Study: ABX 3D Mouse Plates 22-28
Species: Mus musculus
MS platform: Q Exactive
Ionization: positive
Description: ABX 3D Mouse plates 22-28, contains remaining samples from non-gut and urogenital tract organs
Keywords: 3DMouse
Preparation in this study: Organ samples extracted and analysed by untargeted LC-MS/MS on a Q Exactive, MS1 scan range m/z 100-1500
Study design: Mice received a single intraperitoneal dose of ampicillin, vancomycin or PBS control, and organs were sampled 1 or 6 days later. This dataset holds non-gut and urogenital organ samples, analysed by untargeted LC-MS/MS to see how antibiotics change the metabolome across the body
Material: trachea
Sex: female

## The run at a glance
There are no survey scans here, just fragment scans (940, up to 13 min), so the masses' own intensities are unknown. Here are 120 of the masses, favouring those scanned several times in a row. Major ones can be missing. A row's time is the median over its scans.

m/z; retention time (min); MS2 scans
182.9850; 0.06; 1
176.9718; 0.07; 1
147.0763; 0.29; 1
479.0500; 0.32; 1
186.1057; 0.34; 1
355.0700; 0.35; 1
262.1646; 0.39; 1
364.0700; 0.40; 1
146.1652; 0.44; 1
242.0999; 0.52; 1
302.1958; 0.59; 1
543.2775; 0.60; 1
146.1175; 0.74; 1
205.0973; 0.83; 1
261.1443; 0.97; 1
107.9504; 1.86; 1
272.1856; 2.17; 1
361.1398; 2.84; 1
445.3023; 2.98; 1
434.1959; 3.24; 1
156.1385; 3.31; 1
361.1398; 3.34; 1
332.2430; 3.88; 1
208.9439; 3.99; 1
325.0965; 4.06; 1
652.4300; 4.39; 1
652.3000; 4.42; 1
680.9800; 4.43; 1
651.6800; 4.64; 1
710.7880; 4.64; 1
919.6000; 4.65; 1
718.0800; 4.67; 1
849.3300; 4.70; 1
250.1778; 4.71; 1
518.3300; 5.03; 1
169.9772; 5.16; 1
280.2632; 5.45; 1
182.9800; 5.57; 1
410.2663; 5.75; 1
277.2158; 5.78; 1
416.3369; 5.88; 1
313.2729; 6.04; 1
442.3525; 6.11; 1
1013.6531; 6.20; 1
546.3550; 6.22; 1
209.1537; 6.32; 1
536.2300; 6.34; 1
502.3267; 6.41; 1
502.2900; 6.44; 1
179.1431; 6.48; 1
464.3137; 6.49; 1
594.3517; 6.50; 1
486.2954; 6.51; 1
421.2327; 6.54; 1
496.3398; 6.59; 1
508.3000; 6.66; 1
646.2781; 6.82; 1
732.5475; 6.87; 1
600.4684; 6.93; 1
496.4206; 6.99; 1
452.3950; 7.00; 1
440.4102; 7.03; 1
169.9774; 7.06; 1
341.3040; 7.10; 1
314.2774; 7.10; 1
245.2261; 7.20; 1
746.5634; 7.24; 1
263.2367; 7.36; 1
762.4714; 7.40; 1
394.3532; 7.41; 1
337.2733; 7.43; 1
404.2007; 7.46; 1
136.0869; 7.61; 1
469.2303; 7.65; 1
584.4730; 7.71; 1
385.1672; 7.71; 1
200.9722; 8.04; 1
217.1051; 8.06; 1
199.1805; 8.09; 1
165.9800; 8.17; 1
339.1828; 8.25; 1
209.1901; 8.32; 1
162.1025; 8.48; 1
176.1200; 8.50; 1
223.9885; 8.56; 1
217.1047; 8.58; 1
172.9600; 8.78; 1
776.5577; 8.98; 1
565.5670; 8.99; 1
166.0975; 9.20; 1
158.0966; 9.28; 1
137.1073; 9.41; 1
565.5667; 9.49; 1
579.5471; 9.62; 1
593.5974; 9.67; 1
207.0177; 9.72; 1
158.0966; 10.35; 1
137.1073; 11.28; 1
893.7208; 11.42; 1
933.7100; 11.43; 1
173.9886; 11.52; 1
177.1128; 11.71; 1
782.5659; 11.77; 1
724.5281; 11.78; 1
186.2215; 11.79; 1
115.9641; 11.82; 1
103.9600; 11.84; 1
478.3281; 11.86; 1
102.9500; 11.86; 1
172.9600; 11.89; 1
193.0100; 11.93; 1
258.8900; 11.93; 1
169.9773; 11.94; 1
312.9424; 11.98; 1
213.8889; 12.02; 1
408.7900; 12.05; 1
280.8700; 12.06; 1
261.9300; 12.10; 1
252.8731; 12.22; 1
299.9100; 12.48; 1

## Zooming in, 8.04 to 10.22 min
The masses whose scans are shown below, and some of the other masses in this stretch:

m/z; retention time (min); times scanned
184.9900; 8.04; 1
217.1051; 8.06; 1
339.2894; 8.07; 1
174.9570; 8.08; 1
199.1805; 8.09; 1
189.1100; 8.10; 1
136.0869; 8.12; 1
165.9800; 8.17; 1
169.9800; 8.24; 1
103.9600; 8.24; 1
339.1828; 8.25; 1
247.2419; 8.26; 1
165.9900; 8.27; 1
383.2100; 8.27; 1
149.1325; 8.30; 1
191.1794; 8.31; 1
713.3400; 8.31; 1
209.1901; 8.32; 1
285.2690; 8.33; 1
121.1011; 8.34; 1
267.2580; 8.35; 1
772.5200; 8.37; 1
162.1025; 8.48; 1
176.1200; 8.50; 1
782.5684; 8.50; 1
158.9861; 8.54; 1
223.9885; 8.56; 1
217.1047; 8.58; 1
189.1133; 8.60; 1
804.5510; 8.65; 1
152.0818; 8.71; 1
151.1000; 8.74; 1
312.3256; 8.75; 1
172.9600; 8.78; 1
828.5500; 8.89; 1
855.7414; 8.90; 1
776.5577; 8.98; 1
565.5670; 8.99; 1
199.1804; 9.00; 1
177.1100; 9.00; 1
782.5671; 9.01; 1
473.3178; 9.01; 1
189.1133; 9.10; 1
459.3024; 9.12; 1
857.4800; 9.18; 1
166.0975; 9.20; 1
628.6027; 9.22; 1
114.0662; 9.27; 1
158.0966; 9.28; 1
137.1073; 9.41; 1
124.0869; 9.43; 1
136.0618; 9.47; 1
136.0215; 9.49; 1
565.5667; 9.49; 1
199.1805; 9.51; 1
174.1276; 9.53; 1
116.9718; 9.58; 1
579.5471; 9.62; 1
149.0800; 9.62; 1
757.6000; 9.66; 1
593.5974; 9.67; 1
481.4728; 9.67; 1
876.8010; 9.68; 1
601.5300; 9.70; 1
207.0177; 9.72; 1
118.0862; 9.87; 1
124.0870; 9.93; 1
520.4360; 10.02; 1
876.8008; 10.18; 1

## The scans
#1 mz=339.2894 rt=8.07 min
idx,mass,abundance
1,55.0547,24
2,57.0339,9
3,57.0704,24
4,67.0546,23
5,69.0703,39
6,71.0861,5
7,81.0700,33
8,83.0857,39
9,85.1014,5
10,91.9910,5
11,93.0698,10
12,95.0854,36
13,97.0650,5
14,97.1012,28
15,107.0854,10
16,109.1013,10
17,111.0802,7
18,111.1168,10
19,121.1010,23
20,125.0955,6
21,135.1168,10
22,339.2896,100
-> C21H39O3+; most likely C21H40O4 as [M+H-H2O]+. No structure assigned. Class: Glycerolipids.
Assigned peaks:
- 339.2896 C21H39O3+ precursor
- 135.1168 C10H15+
- 125.0955 C8H13O+
- 121.1010 C9H13+
- 111.1168 C8H15+
- 111.0802 C7H11O+
- 109.1013 C8H13+
- 107.0854 C8H11+
- 97.1012 C7H13+
- 97.0650 C6H9O+
- 95.0854 C7H11+
- 93.0698 C7H9+
- 85.1014 C6H13+
- 83.0857 C6H11+
- 81.0700 C6H9+
- 71.0861 C5H11+
- 69.0703 C5H9+
- 67.0546 C5H7+
- 57.0704 C4H9+
- 57.0339 C3H5O+
- 55.0547 C4H7+

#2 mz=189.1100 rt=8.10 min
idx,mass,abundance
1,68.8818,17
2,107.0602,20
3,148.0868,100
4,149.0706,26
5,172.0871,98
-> Fragments with one fitting formula: 107.0602 C6H7N2+.

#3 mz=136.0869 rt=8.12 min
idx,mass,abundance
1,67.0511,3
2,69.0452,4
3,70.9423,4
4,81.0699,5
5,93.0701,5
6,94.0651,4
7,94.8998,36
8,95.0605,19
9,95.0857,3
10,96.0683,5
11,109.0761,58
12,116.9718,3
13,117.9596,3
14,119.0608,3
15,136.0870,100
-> The ion is C7H10N3+.
Assigned peaks:
- 136.0870 C7H10N3+ precursor
- 119.0608 C7H7N2+ (NH3 lost)
- 109.0761 C6H9N2+ (HCN lost)
- 95.0605 C5H7N2+ (C2H3N lost)
- 94.0651 C6H8N+ (CH2N2 lost)
- 81.0699 C6H9+ (CHN3 lost)
- 69.0452 C3H5N2+ (C4H5N lost)

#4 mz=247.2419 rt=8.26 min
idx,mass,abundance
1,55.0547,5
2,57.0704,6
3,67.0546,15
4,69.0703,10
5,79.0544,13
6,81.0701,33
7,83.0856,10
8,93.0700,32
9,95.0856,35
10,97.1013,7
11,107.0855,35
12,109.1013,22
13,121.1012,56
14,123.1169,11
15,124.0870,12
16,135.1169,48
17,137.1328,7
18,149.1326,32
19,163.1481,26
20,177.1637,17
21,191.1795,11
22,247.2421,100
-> The ion is C18H31+.
Assigned peaks:
- 247.2421 C18H31+ precursor
- 191.1795 C14H23+ (C4H8 lost)
- 177.1637 C13H21+ (C5H10 lost)
- 163.1481 C12H19+ (C6H12 lost)
- 149.1326 C11H17+ (C7H14 lost)
- 137.1328 C10H17+
- 135.1169 C10H15+
- 123.1169 C9H15+
- 121.1012 C9H13+
- 109.1013 C8H13+
- 107.0855 C8H11+
- 97.1013 C7H13+
- 95.0856 C7H11+
- 93.0700 C7H9+
- 83.0856 C6H11+
- 81.0701 C6H9+
- 79.0544 C6H7+
- 69.0703 C5H9+
- 67.0546 C5H7+
- 57.0704 C4H9+
- 55.0547 C4H7+

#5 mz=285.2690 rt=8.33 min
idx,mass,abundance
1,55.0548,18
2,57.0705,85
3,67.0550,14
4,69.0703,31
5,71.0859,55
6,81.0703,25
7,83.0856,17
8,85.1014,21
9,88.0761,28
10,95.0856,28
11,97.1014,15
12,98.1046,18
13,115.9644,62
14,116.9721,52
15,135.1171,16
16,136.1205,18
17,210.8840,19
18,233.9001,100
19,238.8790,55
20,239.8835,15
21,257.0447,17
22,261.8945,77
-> Fragments with one fitting formula: 85.1014 C6H13+, 83.0856 C6H11+, 81.0703 C6H9+, 71.0859 C5H11+, 69.0703 C5H9+, 57.0705 C4H9+, 55.0548 C4H7+.

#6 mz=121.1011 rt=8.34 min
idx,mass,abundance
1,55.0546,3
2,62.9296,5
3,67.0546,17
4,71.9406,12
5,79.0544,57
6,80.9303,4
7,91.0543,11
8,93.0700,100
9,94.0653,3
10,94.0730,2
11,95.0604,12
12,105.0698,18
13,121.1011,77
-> The ion is C9H13+.
Assigned peaks:
- 121.1011 C9H13+ precursor
- 105.0698 C8H9+ (CH4 lost)
- 93.0700 C7H9+ (C2H4 lost)
- 91.0543 C7H7+ (C2H6 lost)
- 79.0544 C6H7+ (C3H6 lost)
- 67.0546 C5H7+ (C4H6 lost)

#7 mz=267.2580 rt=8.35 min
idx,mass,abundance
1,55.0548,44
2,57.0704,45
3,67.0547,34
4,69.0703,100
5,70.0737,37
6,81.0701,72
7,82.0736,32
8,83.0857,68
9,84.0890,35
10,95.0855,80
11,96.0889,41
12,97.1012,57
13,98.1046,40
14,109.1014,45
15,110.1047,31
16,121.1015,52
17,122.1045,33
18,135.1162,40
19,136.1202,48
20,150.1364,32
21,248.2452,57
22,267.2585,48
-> Fragments with one fitting formula: 67.0547 C5H7+, 57.0704 C4H9+, 55.0548 C4H7+.

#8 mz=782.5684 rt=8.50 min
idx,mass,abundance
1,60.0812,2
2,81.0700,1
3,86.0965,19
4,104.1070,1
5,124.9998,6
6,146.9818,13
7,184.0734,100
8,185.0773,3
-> The ion is C42H82NNaO8P+. Class: Glycerophospholipids.
Assigned peaks:
- 146.9818 C2H5NaO4P+
- 86.0965 C5H12N+

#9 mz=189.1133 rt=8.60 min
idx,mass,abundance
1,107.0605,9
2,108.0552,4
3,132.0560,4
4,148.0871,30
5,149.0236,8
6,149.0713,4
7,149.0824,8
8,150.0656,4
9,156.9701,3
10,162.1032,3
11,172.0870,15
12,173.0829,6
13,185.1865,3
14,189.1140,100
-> The ion is C10H13N4+.
Assigned peaks:
- 189.1140 C10H13N4+ precursor
- 173.0829 C9H9N4+ (CH4 lost)
- 172.0870 C10H10N3+ (NH3 lost)
- 162.1032 C9H12N3+ (HCN lost)
- 149.0824 C7H9N4+ (C3H4 lost)
- 148.0871 C8H10N3+ (C2H3N lost)
- 132.0560 C7H6N3+ (C3H7N lost)
- 108.0552 C5H6N3+ (C5H7N lost)
- 107.0605 C6H7N2+ (C4H6N2 lost)

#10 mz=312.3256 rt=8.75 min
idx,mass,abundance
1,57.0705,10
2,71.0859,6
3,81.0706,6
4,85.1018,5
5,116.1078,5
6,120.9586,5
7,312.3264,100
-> C20H42NO+; most likely C20H41NO as [M+H]+. No structure assigned.
Assigned peaks:
- 312.3264 C20H42NO+ precursor
- 116.1078 C6H14NO+
- 85.1018 C6H13+
- 81.0706 C6H9+
- 71.0859 C5H11+
- 57.0705 C4H9+

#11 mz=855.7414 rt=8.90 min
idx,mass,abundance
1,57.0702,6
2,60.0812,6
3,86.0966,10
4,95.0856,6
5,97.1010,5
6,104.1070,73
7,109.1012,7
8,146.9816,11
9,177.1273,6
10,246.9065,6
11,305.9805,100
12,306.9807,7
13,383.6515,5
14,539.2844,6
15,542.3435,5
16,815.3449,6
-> Fragments with one fitting formula: 109.1012 C8H13+, 104.1070 C5H14NO+, 95.0856 C7H11+, 86.0966 C5H12N+, 60.0812 C3H10N+, 57.0702 C4H9+.

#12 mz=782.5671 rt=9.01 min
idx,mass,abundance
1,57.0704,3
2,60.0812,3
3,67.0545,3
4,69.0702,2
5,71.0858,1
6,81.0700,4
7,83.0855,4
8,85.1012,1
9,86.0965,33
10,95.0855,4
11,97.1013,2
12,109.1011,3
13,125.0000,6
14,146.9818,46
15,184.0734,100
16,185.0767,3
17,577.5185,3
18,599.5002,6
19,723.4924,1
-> The ion is C42H82NNaO8P+. Class: Glycerophospholipids.
Assigned peaks:
- 599.5002 C37H68NaO4+
- 146.9818 C2H5NaO4P+
- 95.0855 C7H11+
- 86.0965 C5H12N+

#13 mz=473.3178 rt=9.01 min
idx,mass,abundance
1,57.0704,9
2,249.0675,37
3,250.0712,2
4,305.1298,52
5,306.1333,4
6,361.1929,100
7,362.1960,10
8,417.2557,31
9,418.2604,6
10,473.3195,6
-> C29H46O3P+; most likely C29H45O3P as [M+H]+. No structure assigned. Class: Benzene and substituted derivatives.
Assigned peaks:
- 473.3195 C29H46O3P+ precursor
- 417.2557 C25H38O3P+ (C4H8 lost)
- 361.1929 C21H30O3P+
- 305.1298 C17H22O3P+
- 249.0675 C13H14O3P+
- 57.0704 C4H9+
Ranked candidates for C29H45O3P [M+H]+:
- CC(C)(C)c1ccc(OP(C)(=O)Oc2ccc(C(C)(C)C)cc2C(C)(C)C)c(C(C)(C)C)c1, p=0.25
- bis(2,4-ditert-butylphenyl) methyl phosphite, COP(Oc1ccc(C(C)(C)C)cc1C(C)(C)C)Oc1ccc(C(C)(C)C)cc1C(C)(C)C, p=0.14
- Cc1cc(C(C)(C)C)c(OP(O)Oc2ccc(C(C)(C)C)cc2C(C)(C)C)c(C(C)(C)C)c1, p=0.11
- not listed, p=0.50

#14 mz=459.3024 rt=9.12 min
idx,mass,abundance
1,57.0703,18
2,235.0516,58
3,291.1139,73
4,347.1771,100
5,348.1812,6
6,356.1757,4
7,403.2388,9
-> C28H44O3P+; most likely C28H43O3P as [M+H]+. No structure assigned. Class: Benzene and substituted derivatives.
Assigned peaks:
- 403.2388 C24H36O3P+ (C4H8 lost)
- 347.1771 C20H28O3P+
- 291.1139 C16H20O3P+
- 235.0516 C12H12O3P+
- 57.0703 C4H9+
Ranked candidates for C28H43O3P [M+H]+:
- bis(2,4-ditert-butylphenyl) hydrogen phosphite, CC(C)(C)c1ccc(OP(O)Oc2ccc(C(C)(C)C)cc2C(C)(C)C)c(C(C)(C)C)c1, p=0.49
- bis(3,5-ditert-butylphenyl) hydrogen phosphite, CC(C)(C)c1cc(OP(O)Oc2cc(C(C)(C)C)cc(C(C)(C)C)c2)cc(C(C)(C)C)c1, p=0.03
- bis(3,4-ditert-butylphenyl) hydrogen phosphite, CC(C)(C)c1ccc(OP(O)Oc2ccc(C(C)(C)C)c(C(C)(C)C)c2)cc1C(C)(C)C, p=0.03
- not listed, p=0.45

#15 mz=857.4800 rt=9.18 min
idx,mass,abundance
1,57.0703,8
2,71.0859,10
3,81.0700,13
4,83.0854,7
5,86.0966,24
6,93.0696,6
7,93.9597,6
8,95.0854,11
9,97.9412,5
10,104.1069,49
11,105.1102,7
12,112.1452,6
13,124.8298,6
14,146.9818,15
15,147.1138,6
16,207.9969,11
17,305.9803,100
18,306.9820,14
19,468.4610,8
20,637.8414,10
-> Fragments with one fitting formula: 104.1069 C5H14NO+, 95.0854 C7H11+, 93.0696 C7H9+, 86.0966 C5H12N+, 83.0854 C6H11+, 81.0700 C6H9+, 71.0859 C5H11+, 57.0703 C4H9+.

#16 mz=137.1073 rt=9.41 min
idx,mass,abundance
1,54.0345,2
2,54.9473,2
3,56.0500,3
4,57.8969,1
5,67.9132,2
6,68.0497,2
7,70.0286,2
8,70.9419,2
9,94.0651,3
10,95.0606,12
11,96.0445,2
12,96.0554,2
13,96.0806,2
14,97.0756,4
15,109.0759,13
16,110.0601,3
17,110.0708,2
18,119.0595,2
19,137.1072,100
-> The ion is C8H13N2+.
Assigned peaks:
- 137.1072 C8H13N2+ precursor
- 109.0759 C6H9N2+ (C2H4 lost)
- 97.0756 C5H9N2+ (C3H4 lost)
- 96.0806 C6H10N+ (C2H3N lost)
- 95.0606 C5H7N2+ (C3H6 lost)
- 94.0651 C6H8N+ (C2H5N lost)
- 68.0497 C4H6N+ (C4H7N lost)
- 56.0500 C3H6N+ (C5H7N lost)
- 54.0345 C3H4N+ (C5H9N lost)
Ranked candidates for C8H12N2 [M+H]+:
- 2-ethyl-3,5-dimethylpyrazine, CCc1ncc(C)nc1C, p=0.14
- 2,3,5,6-Tetramethylpyrazine, Cc1nc(C)c(C)nc1C, p=0.06
- 3-Ethyl-2,5-dimethylpyrazine, CCc1nc(C)cnc1C, p=0.06
- 2-Isopropyl-5-methylpyrazine, Cc1cnc(C(C)C)cn1, p=0.04
- 5-Ethyl-2,3-dimethylpyrazine, CCc1cnc(C)c(C)n1, p=0.03
- not listed, p=0.67

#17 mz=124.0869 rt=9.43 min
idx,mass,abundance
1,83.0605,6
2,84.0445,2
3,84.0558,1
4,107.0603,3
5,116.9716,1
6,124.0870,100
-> The ion is C6H10N3+. Class: Diazines.
Assigned peaks:
- 124.0870 C6H10N3+ precursor
- 107.0603 C6H7N2+ (NH3 lost)
- 84.0558 C3H6N3+ (C3H4 lost)
- 83.0605 C4H7N2+ (C2H3N lost)

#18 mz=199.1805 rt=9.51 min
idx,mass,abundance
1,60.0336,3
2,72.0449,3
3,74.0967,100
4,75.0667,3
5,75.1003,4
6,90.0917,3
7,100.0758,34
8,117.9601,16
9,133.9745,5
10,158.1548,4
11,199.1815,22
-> C11H23N2O+; most likely C11H22N2O as [M+H]+. No structure assigned. Class: Organic carbonic acids and derivatives.
Assigned peaks:
- 199.1815 C11H23N2O+ precursor
- 158.1548 C9H20NO+ (C2H3N lost)
- 100.0758 C5H10NO+ (C6H13N lost)
- 74.0967 C4H12N+
Ranked candidates for C11H22N2O [M+H]+:
- 3-cyclohexyl-1,1-diethylurea, CCN(CC)C(=O)NC1CCCCC1, p=0.35
- not listed, p=0.65

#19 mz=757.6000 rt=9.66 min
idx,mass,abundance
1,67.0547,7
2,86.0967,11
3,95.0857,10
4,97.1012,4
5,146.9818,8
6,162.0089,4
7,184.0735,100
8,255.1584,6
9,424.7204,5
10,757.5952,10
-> Fragments with one fitting formula: 95.0857 C7H11+, 86.0967 C5H12N+, 67.0547 C5H7+.

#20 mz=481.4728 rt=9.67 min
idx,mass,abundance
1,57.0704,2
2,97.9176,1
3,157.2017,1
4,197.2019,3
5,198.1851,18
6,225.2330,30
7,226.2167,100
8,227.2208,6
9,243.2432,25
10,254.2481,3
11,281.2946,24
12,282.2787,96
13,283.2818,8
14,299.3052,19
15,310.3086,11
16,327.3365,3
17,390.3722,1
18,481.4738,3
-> C30H61N2O2+; most likely C30H60N2O2 as [M+H]+. No structure assigned.
Assigned peaks:
- 481.4738 C30H61N2O2+ precursor
- 299.3052 C18H39N2O+
- 282.2787 C18H36NO+
- 281.2946 C18H37N2+
- 243.2432 C14H31N2O+
- 226.2167 C14H28NO+
- 225.2330 C14H29N2+
- 198.1851 C12H24NO+
Ranked candidates for C30H60N2O2 [M+H]+:
- CCCCCCCCCCCCCCCC(=O)NCCNC(=O)CCCCCCCCCCC (in silico), p=0.18
- not listed, p=0.82

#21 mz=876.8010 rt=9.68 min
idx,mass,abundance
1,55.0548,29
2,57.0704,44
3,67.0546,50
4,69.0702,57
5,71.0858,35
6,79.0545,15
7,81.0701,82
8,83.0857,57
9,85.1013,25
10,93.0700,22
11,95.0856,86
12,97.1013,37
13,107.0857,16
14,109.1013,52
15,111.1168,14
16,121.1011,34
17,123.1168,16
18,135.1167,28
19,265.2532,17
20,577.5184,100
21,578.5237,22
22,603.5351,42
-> Level 3: TG 52:2 | C55H102O6 | [M+NH4]+.
Assigned peaks:
- 603.5351 C39H71O4+
- 577.5184 C37H69O4+
- 265.2532 C18H33O+
- 135.1167 C10H15+
- 123.1168 C9H15+
- 121.1011 C9H13+
- 111.1168 C8H15+
- 109.1013 C8H13+
- 107.0857 C8H11+
- 97.1013 C7H13+
- 95.0856 C7H11+
- 93.0700 C7H9+
- 85.1013 C6H13+
- 83.0857 C6H11+
- 81.0701 C6H9+
- 79.0545 C6H7+
- 71.0858 C5H11+
- 69.0702 C5H9+
- 67.0546 C5H7+
- 57.0704 C4H9+
- 55.0548 C4H7+

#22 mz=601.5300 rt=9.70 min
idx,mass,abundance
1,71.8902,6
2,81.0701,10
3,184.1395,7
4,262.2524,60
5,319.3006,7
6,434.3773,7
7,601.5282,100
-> Ion formula probably C36H70N2NaO3+. Another ion of the same compound would help confirm this.
Assigned peaks:
- 601.5282 C36H70N2NaO3+ precursor
- 434.3773 C28H50O3+•
- 319.3006 C22H39O+
- 262.2524 C18H32N+
- 81.0701 C6H9+

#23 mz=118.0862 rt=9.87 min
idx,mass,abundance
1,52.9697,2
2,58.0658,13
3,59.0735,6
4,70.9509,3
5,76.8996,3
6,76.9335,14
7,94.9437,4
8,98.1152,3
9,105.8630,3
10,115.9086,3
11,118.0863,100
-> The ion is C5H12NO2+.

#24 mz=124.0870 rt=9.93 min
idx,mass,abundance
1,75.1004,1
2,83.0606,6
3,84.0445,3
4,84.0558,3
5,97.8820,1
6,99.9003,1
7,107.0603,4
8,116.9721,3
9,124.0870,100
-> The ion is C6H10N3+. Class: Diazines.
Assigned peaks:
- 124.0870 C6H10N3+ precursor
- 107.0603 C6H7N2+ (NH3 lost)
- 84.0558 C3H6N3+ (C3H4 lost)
- 83.0606 C4H7N2+ (C2H3N lost)

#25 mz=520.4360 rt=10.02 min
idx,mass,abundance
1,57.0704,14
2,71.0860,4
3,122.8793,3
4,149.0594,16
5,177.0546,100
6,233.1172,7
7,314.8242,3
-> C32H58NO4+; most likely C32H54O4 as [M+NH4]+. No structure assigned.
Assigned peaks:
- 233.1172 C14H17O3+
- 177.0546 C10H9O3+
- 149.0594 C9H9O2+
- 71.0860 C5H11+
- 57.0704 C4H9+

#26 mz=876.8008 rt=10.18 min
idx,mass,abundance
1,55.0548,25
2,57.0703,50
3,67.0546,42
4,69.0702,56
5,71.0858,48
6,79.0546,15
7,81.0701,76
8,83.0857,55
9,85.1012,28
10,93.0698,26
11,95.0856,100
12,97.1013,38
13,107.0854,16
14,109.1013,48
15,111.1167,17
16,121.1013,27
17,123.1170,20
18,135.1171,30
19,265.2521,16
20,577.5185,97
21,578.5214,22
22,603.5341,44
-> triacylglycerol; TG 52:2; C55H102O6; [M+NH4]+.
Assigned peaks:
- 603.5341 C39H71O4+
- 577.5185 C37H69O4+
- 265.2521 C18H33O+
- 135.1171 C10H15+
- 123.1170 C9H15+
- 121.1013 C9H13+
- 111.1167 C8H15+
- 109.1013 C8H13+
- 107.0854 C8H11+
- 97.1013 C7H13+
- 95.0856 C7H11+
- 93.0698 C7H9+
- 85.1012 C6H13+
- 83.0857 C6H11+
- 81.0701 C6H9+
- 79.0546 C6H7+
- 71.0858 C5H11+
- 69.0702 C5H9+
- 67.0546 C5H7+
- 57.0703 C4H9+
- 55.0548 C4H7+

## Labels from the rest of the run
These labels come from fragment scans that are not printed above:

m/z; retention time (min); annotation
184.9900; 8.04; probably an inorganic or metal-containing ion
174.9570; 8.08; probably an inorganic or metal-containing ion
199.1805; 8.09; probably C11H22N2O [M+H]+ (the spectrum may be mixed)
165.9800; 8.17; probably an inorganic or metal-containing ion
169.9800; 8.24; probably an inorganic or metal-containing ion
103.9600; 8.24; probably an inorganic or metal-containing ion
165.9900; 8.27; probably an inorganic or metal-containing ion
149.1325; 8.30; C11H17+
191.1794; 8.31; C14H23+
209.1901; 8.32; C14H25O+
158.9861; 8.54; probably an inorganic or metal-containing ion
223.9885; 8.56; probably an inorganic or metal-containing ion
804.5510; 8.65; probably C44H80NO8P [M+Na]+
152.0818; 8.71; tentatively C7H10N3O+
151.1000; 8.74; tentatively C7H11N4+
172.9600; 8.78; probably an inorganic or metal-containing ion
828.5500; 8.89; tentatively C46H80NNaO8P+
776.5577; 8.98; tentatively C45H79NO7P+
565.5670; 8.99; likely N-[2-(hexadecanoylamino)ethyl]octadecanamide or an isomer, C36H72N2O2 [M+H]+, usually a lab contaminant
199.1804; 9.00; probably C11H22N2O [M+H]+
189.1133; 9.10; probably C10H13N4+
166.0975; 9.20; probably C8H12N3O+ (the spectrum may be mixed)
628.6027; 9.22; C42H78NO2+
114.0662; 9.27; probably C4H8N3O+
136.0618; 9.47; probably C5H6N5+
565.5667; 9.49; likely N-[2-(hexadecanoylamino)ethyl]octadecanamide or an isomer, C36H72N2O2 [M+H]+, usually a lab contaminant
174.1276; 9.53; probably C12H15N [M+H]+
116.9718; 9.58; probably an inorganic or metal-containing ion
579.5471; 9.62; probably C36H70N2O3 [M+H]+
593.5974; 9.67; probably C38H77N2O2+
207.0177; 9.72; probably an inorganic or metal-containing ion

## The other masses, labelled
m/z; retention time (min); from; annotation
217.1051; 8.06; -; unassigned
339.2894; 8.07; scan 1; probably C21H40O4 [M+H-H2O]+
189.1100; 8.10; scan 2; unassigned
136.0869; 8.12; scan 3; C7H10N3+
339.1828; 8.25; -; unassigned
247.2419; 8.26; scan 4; C18H31+
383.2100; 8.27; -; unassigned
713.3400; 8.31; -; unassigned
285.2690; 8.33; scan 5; unassigned
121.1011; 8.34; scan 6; C9H13+
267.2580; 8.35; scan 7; unassigned
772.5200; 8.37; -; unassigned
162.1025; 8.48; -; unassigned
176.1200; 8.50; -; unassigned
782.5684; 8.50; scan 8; C42H82NNaO8P+
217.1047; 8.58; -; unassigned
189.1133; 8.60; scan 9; C10H13N4+
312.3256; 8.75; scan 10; probably C20H41NO [M+H]+
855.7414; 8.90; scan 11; unassigned
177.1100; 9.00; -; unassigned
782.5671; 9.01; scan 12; C42H82NNaO8P+
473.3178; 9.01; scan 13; probably C29H45O3P [M+H]+
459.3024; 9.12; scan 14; probably C28H43O3P [M+H]+
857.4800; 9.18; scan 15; unassigned
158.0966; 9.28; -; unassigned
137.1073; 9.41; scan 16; C8H13N2+
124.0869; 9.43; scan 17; C6H10N3+
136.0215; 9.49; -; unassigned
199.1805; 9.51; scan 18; probably C11H22N2O [M+H]+
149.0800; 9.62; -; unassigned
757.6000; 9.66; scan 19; unassigned
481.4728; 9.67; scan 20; probably C30H60N2O2 [M+H]+
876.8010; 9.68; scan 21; TG 52:2, C55H102O6 [M+NH4]+
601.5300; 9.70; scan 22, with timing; probably [M+Na]+ of the molecule that gives 579.5471 (C36H70N2O3)
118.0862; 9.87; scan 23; probably C5H12NO2+
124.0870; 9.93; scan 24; C6H10N3+
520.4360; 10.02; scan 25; probably C32H54O4 [M+NH4]+
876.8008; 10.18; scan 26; TG 52:2, C55H102O6 [M+NH4]+

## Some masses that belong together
- At 9.62 min, 2 masses probably come from one molecule, C36H70N2O3: 579.5471 [M+H]+ and 601.5300 [M+Na]+.